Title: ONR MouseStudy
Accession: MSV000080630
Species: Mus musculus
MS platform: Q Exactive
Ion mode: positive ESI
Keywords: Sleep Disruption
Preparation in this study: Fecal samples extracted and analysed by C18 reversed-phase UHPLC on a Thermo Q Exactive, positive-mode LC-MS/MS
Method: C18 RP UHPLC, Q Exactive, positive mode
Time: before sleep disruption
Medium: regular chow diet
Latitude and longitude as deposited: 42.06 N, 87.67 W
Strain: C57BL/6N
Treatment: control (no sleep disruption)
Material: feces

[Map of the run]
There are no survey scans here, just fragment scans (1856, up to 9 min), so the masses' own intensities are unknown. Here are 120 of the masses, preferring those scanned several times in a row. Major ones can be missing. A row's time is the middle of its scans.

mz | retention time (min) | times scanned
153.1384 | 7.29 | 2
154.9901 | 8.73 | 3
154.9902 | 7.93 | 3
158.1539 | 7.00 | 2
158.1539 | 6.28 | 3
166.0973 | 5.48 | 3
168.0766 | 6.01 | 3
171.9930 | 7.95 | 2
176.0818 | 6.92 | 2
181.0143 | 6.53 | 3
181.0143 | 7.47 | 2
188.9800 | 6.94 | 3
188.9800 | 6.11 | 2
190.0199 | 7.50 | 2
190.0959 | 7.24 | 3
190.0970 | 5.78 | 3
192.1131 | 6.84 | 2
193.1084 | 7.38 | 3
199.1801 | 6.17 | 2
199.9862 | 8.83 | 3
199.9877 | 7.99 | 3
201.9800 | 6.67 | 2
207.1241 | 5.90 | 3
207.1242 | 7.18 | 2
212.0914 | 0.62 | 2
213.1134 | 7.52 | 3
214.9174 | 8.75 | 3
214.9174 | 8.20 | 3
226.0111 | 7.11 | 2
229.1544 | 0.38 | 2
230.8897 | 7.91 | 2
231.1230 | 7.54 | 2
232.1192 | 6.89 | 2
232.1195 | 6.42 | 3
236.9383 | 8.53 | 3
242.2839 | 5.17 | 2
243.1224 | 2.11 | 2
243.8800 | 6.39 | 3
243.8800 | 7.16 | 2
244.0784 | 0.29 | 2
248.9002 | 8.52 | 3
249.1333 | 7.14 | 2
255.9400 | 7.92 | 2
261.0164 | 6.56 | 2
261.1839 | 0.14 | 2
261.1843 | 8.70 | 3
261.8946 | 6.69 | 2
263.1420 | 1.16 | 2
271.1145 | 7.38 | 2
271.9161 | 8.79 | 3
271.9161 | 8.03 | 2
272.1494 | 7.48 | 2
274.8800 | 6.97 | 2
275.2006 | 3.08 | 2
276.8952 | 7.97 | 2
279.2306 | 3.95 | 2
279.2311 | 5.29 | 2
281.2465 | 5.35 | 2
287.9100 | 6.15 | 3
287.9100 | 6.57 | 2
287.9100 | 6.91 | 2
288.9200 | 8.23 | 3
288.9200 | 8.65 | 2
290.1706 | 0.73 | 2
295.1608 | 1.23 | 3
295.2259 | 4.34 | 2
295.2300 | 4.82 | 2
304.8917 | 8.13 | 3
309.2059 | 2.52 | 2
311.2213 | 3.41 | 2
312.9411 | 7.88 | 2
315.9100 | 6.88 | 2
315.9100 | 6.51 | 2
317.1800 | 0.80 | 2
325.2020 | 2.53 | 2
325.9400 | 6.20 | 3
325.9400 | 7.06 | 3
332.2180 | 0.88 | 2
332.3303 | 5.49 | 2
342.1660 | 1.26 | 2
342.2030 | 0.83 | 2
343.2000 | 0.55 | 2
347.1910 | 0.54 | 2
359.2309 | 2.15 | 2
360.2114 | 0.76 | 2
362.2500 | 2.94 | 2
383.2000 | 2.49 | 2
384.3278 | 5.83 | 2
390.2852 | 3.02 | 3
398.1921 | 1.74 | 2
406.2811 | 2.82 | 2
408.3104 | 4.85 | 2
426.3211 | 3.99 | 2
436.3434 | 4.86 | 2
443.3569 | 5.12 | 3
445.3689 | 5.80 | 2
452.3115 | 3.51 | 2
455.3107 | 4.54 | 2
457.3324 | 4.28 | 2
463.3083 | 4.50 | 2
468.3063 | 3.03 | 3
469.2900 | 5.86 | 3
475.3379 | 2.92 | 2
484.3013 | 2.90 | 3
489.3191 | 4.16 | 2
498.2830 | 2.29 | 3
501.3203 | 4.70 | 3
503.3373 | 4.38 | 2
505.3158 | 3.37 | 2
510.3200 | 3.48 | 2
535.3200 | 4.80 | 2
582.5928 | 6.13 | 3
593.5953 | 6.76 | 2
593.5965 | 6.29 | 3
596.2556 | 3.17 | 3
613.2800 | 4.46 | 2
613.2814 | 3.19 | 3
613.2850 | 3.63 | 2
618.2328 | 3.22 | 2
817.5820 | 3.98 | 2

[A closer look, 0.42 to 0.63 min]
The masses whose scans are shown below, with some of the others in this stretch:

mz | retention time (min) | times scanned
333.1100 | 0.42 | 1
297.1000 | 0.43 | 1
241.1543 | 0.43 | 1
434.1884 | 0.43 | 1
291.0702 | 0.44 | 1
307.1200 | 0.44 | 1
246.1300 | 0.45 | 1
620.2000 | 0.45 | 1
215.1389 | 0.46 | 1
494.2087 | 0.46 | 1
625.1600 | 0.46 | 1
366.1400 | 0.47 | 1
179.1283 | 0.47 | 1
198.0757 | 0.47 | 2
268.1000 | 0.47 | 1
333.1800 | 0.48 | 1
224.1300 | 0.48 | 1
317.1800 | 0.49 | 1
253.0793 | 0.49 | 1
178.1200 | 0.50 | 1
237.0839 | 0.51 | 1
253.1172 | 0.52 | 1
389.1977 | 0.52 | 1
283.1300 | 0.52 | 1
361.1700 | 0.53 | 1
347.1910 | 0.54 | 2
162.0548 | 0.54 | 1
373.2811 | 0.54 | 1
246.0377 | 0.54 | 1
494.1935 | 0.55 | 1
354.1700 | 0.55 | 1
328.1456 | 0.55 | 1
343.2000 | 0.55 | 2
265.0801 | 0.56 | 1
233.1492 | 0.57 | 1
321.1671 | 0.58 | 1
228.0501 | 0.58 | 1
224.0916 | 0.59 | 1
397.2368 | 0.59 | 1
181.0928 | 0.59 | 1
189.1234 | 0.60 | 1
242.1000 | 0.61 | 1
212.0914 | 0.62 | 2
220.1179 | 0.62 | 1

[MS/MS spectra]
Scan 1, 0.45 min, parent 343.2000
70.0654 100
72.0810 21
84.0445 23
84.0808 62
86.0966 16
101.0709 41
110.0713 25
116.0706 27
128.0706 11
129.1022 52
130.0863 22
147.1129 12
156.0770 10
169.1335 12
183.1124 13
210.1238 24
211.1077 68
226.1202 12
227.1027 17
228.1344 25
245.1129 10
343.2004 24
C15H27N4O5+; most likely C15H26N4O5 as [M+H]+. No structure assigned. Estimated probability 0.80.
Assigned peaks: 343.2004 = precursor; 245.1129 = C10H17N2O5+; 228.1344 = C10H18N3O3+; 227.1027 = C10H15N2O4+; 211.1077 = C10H15N2O3+; 210.1238 = C10H16N3O2+; 183.1124 = C9H15N2O2+; 169.1335 = C9H17N2O+; 156.0770 = C6H10N3O2+; 147.1129 = C6H15N2O2+; 130.0863 = C6H12NO2+; 129.1022 = C6H13N2O+; 128.0706 = C6H10NO2+; 116.0706 = C5H10NO2+; 110.0713 = C5H8N3+; 101.0709 = C4H9N2O+; 86.0966 = C5H12N+; 84.0808 = C5H10N+; 84.0445 = C4H6NO+; 72.0810 = C4H10N+; 70.0654 = C4H8N+

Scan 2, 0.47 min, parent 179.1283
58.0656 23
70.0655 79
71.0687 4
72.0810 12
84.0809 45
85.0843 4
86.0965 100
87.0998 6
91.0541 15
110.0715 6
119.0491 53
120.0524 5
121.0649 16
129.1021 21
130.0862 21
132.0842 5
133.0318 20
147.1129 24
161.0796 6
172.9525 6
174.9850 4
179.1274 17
Best ion formula, uncertain: C9H15N4+. This spectrum alone may not be enough to confirm it. Estimated probability 0.51.
Assigned peaks: 179.1274 = precursor; 110.0715 = C5H8N3+; 91.0541 = C7H7+; 86.0965 = C5H12N+; 84.0809 = C5H10N+; 72.0810 = C4H10N+; 70.0655 = C4H8N+; 58.0656 = C3H8N+

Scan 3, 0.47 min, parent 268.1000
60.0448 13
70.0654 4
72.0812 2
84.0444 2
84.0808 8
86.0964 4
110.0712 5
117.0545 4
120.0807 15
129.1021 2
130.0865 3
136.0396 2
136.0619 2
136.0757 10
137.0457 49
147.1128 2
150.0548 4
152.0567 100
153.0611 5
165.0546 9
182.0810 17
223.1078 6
By mass alone: 120.0807 C8H10N+, 84.0808 C5H10N+, 60.0448 C2H6NO+. Possible markers: 120.0807 (phenylalanine immonium).

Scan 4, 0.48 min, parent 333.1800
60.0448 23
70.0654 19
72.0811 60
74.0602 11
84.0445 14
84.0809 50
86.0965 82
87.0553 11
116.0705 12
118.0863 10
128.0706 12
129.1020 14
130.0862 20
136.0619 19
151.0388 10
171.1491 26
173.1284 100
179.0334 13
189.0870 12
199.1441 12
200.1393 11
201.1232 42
By mass alone: 118.0863 C5H12NO2+, 116.0705 C5H10NO2+, 87.0553 C3H7N2O+, 86.0965 C5H12N+, 84.0809 C5H10N+, 84.0445 C4H6NO+, 74.0602 C3H8NO+, 72.0811 C4H10N+, 70.0654 C4H8N+, 60.0448 C2H6NO+. Possible markers: 86.0965 (leucine or isoleucine immonium), 84.0809 (lysine or pipecolate immonium), 70.0654 (proline immonium). Ranked ion formulas (unconfirmed): C18H25N2O4+, score 0.36.

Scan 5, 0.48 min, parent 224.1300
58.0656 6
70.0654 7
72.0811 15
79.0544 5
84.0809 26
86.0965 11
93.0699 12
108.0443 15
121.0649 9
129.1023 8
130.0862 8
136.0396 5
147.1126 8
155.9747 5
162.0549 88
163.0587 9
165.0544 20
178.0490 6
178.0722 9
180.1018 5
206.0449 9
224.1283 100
Best ion formula, uncertain: C12H18NO3+. Estimated probability 0.59.
Assigned peaks: 224.1283 = precursor; 180.1018 = C10H14NO2+; 165.0544 = C9H9O3+; 162.0549 = C9H8NO2+; 136.0396 = C7H6NO2+; 130.0862 = C6H12NO2+; 121.0649 = C8H9O+; 108.0443 = C6H6NO+; 93.0699 = C7H9+; 86.0965 = C5H12N+; 84.0809 = C5H10N+; 79.0544 = C6H7+; 72.0811 = C4H10N+; 70.0654 = C4H8N+; 58.0656 = C3H8N+

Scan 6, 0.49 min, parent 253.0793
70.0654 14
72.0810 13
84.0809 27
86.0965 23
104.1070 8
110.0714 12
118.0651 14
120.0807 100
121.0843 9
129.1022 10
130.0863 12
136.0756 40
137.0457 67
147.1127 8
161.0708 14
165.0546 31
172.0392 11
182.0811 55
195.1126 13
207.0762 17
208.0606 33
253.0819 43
Best ion formula, uncertain: C11H13N2O5+. Estimated probability 0.58.
Assigned peaks: 253.0819 = precursor; 208.0606 = C10H10NO4+; 207.0762 = C10H11N2O3+; 182.0811 = C9H12NO3+; 172.0392 = C10H6NO2+; 165.0546 = C9H9O3+; 161.0708 = C9H9N2O+; 136.0756 = C8H10NO+; 120.0807 = C8H10N+; 118.0651 = C8H8N+; 84.0809 = C5H10N+; 70.0654 = C4H8N+
Chance of each structure for C11H12N2O5 [M+H]+: 12% NC(=O)C(=O)NC(Cc1ccc(O)cc1)C(=O)O (in silico); 88% something else

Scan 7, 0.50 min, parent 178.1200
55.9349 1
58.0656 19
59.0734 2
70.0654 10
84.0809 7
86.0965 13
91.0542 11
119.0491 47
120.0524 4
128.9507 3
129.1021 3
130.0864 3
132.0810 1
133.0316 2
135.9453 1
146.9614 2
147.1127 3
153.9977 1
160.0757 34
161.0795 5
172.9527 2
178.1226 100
C11H16NO+; most likely C11H15NO as [M+H]+. No structure assigned. Estimated probability 0.88.
Assigned peaks: 178.1226 = precursor; 119.0491 = C8H7O+; 91.0542 = C7H7+; 86.0965 = C5H12N+; 84.0809 = C5H10N+; 70.0654 = C4H8N+; 58.0656 = C3H8N+

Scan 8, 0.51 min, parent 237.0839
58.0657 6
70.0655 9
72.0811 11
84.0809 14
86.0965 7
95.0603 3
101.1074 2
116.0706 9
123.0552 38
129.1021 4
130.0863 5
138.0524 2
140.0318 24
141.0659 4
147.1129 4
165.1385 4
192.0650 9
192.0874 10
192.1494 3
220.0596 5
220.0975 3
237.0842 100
Best ion formula, uncertain: C9H14N2NaO4+. Estimated probability 0.74.
Assigned peaks: 237.0842 = precursor; 220.0596 = C9H11NNaO4+; 141.0659 = C6H9N2O2+; 140.0318 = C4H7NNaO3+; 138.0524 = C5H9NNaO2+; 130.0863 = C6H12NO2+; 129.1021 = C6H13N2O+; 123.0552 = C6H7N2O+; 116.0706 = C5H10NO2+; 101.1074 = C5H13N2+; 95.0603 = C5H7N2+; 86.0965 = C5H12N+; 84.0809 = C5H10N+; 72.0811 = C4H10N+; 70.0655 = C4H8N+; 58.0657 = C3H8N+

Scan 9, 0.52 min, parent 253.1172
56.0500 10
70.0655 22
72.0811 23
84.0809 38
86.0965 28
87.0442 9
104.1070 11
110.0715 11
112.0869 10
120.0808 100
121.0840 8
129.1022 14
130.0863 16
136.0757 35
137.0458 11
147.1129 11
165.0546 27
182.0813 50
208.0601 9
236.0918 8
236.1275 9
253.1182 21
Tentatively H-Phe-Ser-OH, NC(Cc1ccccc1)C(=O)NC(CO)C(=O)O or a related isomer (C12H16N2O4, [M+H]+). Estimated probability 0.52. Likely class: Carboxylic acids and derivatives.
Assigned peaks: 253.1182 = precursor; 236.0918 = C12H14NO4+; 208.0601 = C10H10NO4+; 182.0813 = C9H12NO3+; 165.0546 = C9H9O3+; 136.0757 = C8H10NO+; 130.0863 = C6H12NO2+; 129.1022 = C6H13N2O+; 120.0808 = C8H10N+; 87.0442 = C4H7O2+; 86.0965 = C5H12N+; 84.0809 = C5H10N+; 72.0811 = C4H10N+; 70.0655 = C4H8N+; 56.0500 = C3H6N+
Chance of each structure for C12H16N2O4 [M+H]+: 40% H-Phe-Ser-OH, NC(Cc1ccccc1)C(=O)NC(CO)C(=O)O; 7% CC(N)C(=O)NC(Cc1ccc(O)cc1)C(=O)O; 53% something else

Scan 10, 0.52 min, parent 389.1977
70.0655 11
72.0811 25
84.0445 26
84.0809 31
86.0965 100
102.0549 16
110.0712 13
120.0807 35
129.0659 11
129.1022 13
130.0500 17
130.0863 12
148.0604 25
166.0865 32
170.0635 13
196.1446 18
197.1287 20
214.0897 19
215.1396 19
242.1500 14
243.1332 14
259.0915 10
By mass alone: 130.0500 C5H8NO3+, 120.0807 C8H10N+, 102.0549 C4H8NO2+, 86.0965 C5H12N+, 84.0809 C5H10N+, 84.0445 C4H6NO+, 72.0811 C4H10N+, 70.0655 C4H8N+. Possible markers: 120.0807 (phenylalanine immonium), 86.0965 (leucine or isoleucine immonium), 84.0809 (lysine or pipecolate immonium).

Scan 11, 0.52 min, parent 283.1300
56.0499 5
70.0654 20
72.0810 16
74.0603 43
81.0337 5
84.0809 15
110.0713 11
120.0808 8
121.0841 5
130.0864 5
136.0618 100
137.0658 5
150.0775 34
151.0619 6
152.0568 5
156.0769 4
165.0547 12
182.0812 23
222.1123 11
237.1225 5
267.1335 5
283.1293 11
The ion is C13H19N2O5+.

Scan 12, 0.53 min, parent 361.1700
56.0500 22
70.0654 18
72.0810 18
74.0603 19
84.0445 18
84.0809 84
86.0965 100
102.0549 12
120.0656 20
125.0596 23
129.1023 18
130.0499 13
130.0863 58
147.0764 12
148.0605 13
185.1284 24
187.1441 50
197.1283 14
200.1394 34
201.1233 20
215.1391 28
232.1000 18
By mass alone: 130.0499 C5H8NO3+, 120.0656 C4H10NO3+, 102.0549 C4H8NO2+, 86.0965 C5H12N+, 84.0809 C5H10N+, 84.0445 C4H6NO+, 74.0603 C3H8NO+, 72.0810 C4H10N+, 70.0654 C4H8N+, 56.0500 C3H6N+. Possible markers: 86.0965 (leucine or isoleucine immonium), 84.0809 (lysine or pipecolate immonium), 84.0445 (glutamate or glutamine fragment).

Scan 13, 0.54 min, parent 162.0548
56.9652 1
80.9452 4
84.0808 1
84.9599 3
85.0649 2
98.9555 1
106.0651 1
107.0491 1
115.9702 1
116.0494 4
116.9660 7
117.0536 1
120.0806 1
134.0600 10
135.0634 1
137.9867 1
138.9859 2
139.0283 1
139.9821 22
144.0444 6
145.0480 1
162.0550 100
C9H8NO2+; most likely C9H7NO2 as [M+H]+. No structure assigned.

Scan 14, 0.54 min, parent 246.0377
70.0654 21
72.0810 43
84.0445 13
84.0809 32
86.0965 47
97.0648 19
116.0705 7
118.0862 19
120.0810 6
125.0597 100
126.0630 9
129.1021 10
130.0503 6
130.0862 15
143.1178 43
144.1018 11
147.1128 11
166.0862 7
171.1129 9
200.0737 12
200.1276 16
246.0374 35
The ion is C10H9NNaO5+. This ion alone may not settle the call. Much of the strong signal is not assigned to this ion.

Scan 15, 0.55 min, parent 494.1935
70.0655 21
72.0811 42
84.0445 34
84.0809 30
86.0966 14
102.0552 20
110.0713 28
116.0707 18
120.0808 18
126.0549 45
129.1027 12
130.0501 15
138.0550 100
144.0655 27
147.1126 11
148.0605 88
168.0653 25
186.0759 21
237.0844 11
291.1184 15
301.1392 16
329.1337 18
By mass alone: 147.1126 C6H15N2O2+, 144.0655 C6H10NO3+, 130.0501 C5H8NO3+, 129.1027 C6H13N2O+, 120.0808 C8H10N+, 116.0707 C5H10NO2+, 102.0552 C4H8NO2+, 86.0966 C5H12N+, 84.0809 C5H10N+, 84.0445 C4H6NO+, 72.0811 C4H10N+, 70.0655 C4H8N+. Possible markers: 120.0808 (phenylalanine immonium), 84.0809 (lysine or pipecolate immonium), 84.0445 (glutamate or glutamine fragment).

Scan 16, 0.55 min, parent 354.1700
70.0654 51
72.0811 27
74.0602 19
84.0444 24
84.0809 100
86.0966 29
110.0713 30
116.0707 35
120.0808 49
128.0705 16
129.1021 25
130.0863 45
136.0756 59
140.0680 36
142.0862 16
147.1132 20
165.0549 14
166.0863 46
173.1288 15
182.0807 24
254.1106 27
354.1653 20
Best ion formula, uncertain: C21H24NO4+. Estimated probability 0.60.
Assigned peaks: 254.1106 = C20H14+•; 182.0807 = C9H12NO3+; 166.0863 = C9H12NO2+; 165.0549 = C9H9O3+; 142.0862 = C7H12NO2+; 136.0756 = C8H10NO+; 130.0863 = C6H12NO2+; 128.0705 = C6H10NO2+; 120.0808 = C8H10N+; 116.0707 = C5H10NO2+; 86.0966 = C5H12N+; 84.0809 = C5H10N+; 84.0444 = C4H6NO+; 74.0602 = C3H8NO+; 72.0811 = C4H10N+; 70.0654 = C4H8N+

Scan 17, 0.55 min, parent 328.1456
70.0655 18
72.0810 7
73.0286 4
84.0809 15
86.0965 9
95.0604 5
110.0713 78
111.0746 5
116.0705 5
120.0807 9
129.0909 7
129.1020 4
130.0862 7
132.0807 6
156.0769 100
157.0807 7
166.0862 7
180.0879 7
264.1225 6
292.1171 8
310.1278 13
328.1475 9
By mass alone: 132.0807 C9H10N+, 120.0807 C8H10N+, 116.0705 C5H10NO2+, 86.0965 C5H12N+, 84.0809 C5H10N+, 72.0810 C4H10N+, 70.0655 C4H8N+. Possible markers: 84.0809 (lysine or pipecolate immonium), 70.0655 (proline immonium).

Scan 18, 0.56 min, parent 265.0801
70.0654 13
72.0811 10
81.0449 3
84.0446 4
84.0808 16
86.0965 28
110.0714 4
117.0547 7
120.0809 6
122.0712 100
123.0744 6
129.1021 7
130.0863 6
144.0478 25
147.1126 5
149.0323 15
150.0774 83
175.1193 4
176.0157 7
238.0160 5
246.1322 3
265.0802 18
Tentatively Thymidine, Cc1cn(C2CC(O)C(CO)O2)c(=O)[nH]c1=O (C10H14N2O5, [M+Na]+). Estimated probability 0.56.
Assigned peaks: 265.0802 = precursor; 149.0323 = C5H6N2NaO2+; 130.0863 = C6H12NO2+; 129.1021 = C6H13N2O+; 120.0809 = C8H10N+; 117.0547 = C5H9O3+; 86.0965 = C5H12N+; 84.0808 = C5H10N+; 84.0446 = C4H6NO+; 72.0811 = C4H10N+; 70.0654 = C4H8N+
Chance of each structure for C10H14N2O5 [M+Na]+: 56% Thymidine, Cc1cn(C2CC(O)C(CO)O2)c(=O)[nH]c1=O; 5% CC=C1C(=O)NC(=O)N1C1CC(O)C(CO)O1; 39% something else

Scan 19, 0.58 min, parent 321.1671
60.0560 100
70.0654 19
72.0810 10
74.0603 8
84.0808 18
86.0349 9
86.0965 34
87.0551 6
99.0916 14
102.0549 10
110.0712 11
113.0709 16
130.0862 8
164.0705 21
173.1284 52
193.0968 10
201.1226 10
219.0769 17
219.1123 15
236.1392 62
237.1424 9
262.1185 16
By mass alone: 113.0709 C5H9N2O+, 102.0549 C4H8NO2+, 99.0916 C5H11N2+, 87.0551 C3H7N2O+, 86.0965 C5H12N+, 84.0808 C5H10N+, 74.0603 C3H8NO+, 72.0810 C4H10N+, 70.0654 C4H8N+. Possible markers: 86.0965 (leucine or isoleucine immonium), 84.0808 (lysine or pipecolate immonium), 70.0654 (proline immonium). Ranked ion formulas (unconfirmed): C14H21N6O3+, score 0.18.

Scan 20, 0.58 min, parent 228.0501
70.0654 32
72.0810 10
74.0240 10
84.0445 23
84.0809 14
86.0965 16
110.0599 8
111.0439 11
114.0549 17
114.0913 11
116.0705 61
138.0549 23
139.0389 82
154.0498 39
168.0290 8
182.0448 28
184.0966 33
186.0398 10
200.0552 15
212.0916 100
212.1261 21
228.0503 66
C9H10NO6+; most likely C9H9NO6 as [M+H]+. No structure assigned.

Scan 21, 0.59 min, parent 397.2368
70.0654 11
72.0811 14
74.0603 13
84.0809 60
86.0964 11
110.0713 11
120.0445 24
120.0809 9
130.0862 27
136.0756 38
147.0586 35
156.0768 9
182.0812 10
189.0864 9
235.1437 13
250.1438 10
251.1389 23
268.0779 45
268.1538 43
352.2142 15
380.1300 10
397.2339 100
Mass differences fit CH3NO to 352.2142. By mass alone: 120.0809 C8H10N+, 86.0964 C5H12N+, 84.0809 C5H10N+, 74.0603 C3H8NO+, 72.0811 C4H10N+, 70.0654 C4H8N+. Possible markers: 86.0964 (leucine or isoleucine immonium), 84.0809 (lysine or pipecolate immonium), 70.0654 (proline immonium).

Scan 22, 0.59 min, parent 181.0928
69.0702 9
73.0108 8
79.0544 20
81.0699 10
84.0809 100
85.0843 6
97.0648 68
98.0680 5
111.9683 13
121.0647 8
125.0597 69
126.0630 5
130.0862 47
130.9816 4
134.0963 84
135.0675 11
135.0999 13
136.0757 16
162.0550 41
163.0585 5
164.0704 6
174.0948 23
By mass alone: 134.0963 C9H12N+, 81.0699 C6H9+.

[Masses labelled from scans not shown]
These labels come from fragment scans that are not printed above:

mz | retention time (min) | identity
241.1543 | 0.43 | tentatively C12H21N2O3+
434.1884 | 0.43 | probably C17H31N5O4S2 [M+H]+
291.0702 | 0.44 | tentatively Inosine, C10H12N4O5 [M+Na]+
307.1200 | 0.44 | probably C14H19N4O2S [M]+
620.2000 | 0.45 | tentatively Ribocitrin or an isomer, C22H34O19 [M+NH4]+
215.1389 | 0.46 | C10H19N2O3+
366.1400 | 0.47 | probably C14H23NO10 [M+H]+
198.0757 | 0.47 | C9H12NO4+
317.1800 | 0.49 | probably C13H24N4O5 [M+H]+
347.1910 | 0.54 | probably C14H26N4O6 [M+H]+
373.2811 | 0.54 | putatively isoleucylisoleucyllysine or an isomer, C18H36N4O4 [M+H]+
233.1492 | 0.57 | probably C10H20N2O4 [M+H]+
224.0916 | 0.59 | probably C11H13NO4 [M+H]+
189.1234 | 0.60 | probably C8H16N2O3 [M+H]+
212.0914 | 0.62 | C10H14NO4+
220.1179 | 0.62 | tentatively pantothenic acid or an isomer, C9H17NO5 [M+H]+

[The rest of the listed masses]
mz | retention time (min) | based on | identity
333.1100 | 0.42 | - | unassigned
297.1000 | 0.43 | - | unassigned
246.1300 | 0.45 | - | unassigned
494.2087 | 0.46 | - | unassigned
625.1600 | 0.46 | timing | probably [M+Na]+ of the molecule that gives 620.2000 (tentatively Ribocitrin or an isomer)
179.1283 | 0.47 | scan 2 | tentatively C9H15N4+
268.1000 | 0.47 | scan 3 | unassigned
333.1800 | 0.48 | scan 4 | unassigned
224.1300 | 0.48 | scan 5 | tentatively C12H18NO3+
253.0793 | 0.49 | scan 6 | tentatively C11H13N2O5+
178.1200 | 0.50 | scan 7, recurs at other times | probably C11H15NO [M+H]+ (perhaps background, or a peak's tail)
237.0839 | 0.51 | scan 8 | tentatively C9H14N2NaO4+
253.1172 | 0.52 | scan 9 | tentatively H-Phe-Ser-OH or an isomer, C12H16N2O4 [M+H]+
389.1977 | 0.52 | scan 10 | unassigned
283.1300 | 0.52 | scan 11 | probably C13H19N2O5+
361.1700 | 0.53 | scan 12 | unassigned
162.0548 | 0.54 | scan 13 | probably C9H7NO2 [M+H]+
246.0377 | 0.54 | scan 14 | probably C10H9NNaO5+ (the spectrum may be mixed)
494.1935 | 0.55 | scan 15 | unassigned
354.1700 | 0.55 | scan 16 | tentatively C21H24NO4+
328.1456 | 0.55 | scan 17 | unassigned
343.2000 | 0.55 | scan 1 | probably C15H26N4O5 [M+H]+
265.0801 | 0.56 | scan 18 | tentatively Thymidine, C10H14N2O5 [M+Na]+
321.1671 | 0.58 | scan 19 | unassigned
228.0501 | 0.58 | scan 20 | probably C9H9NO6 [M+H]+
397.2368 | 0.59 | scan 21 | unassigned
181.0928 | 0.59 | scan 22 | unassigned
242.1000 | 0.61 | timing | probably [M+Na]+ of the molecule that gives 220.1179 (tentatively pantothenic acid or an isomer)

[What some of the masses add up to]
- At 0.45 min, 2 masses probably come from one molecule, tentatively Ribocitrin or an isomer (C22H34O19): 620.2000 [M+NH4]+ and 625.1600 [M+Na]+.
- At 0.62 min, 2 masses probably come from one molecule, tentatively pantothenic acid or an isomer (C9H17NO5): 220.1179 [M+H]+ and 242.1000 [M+Na]+.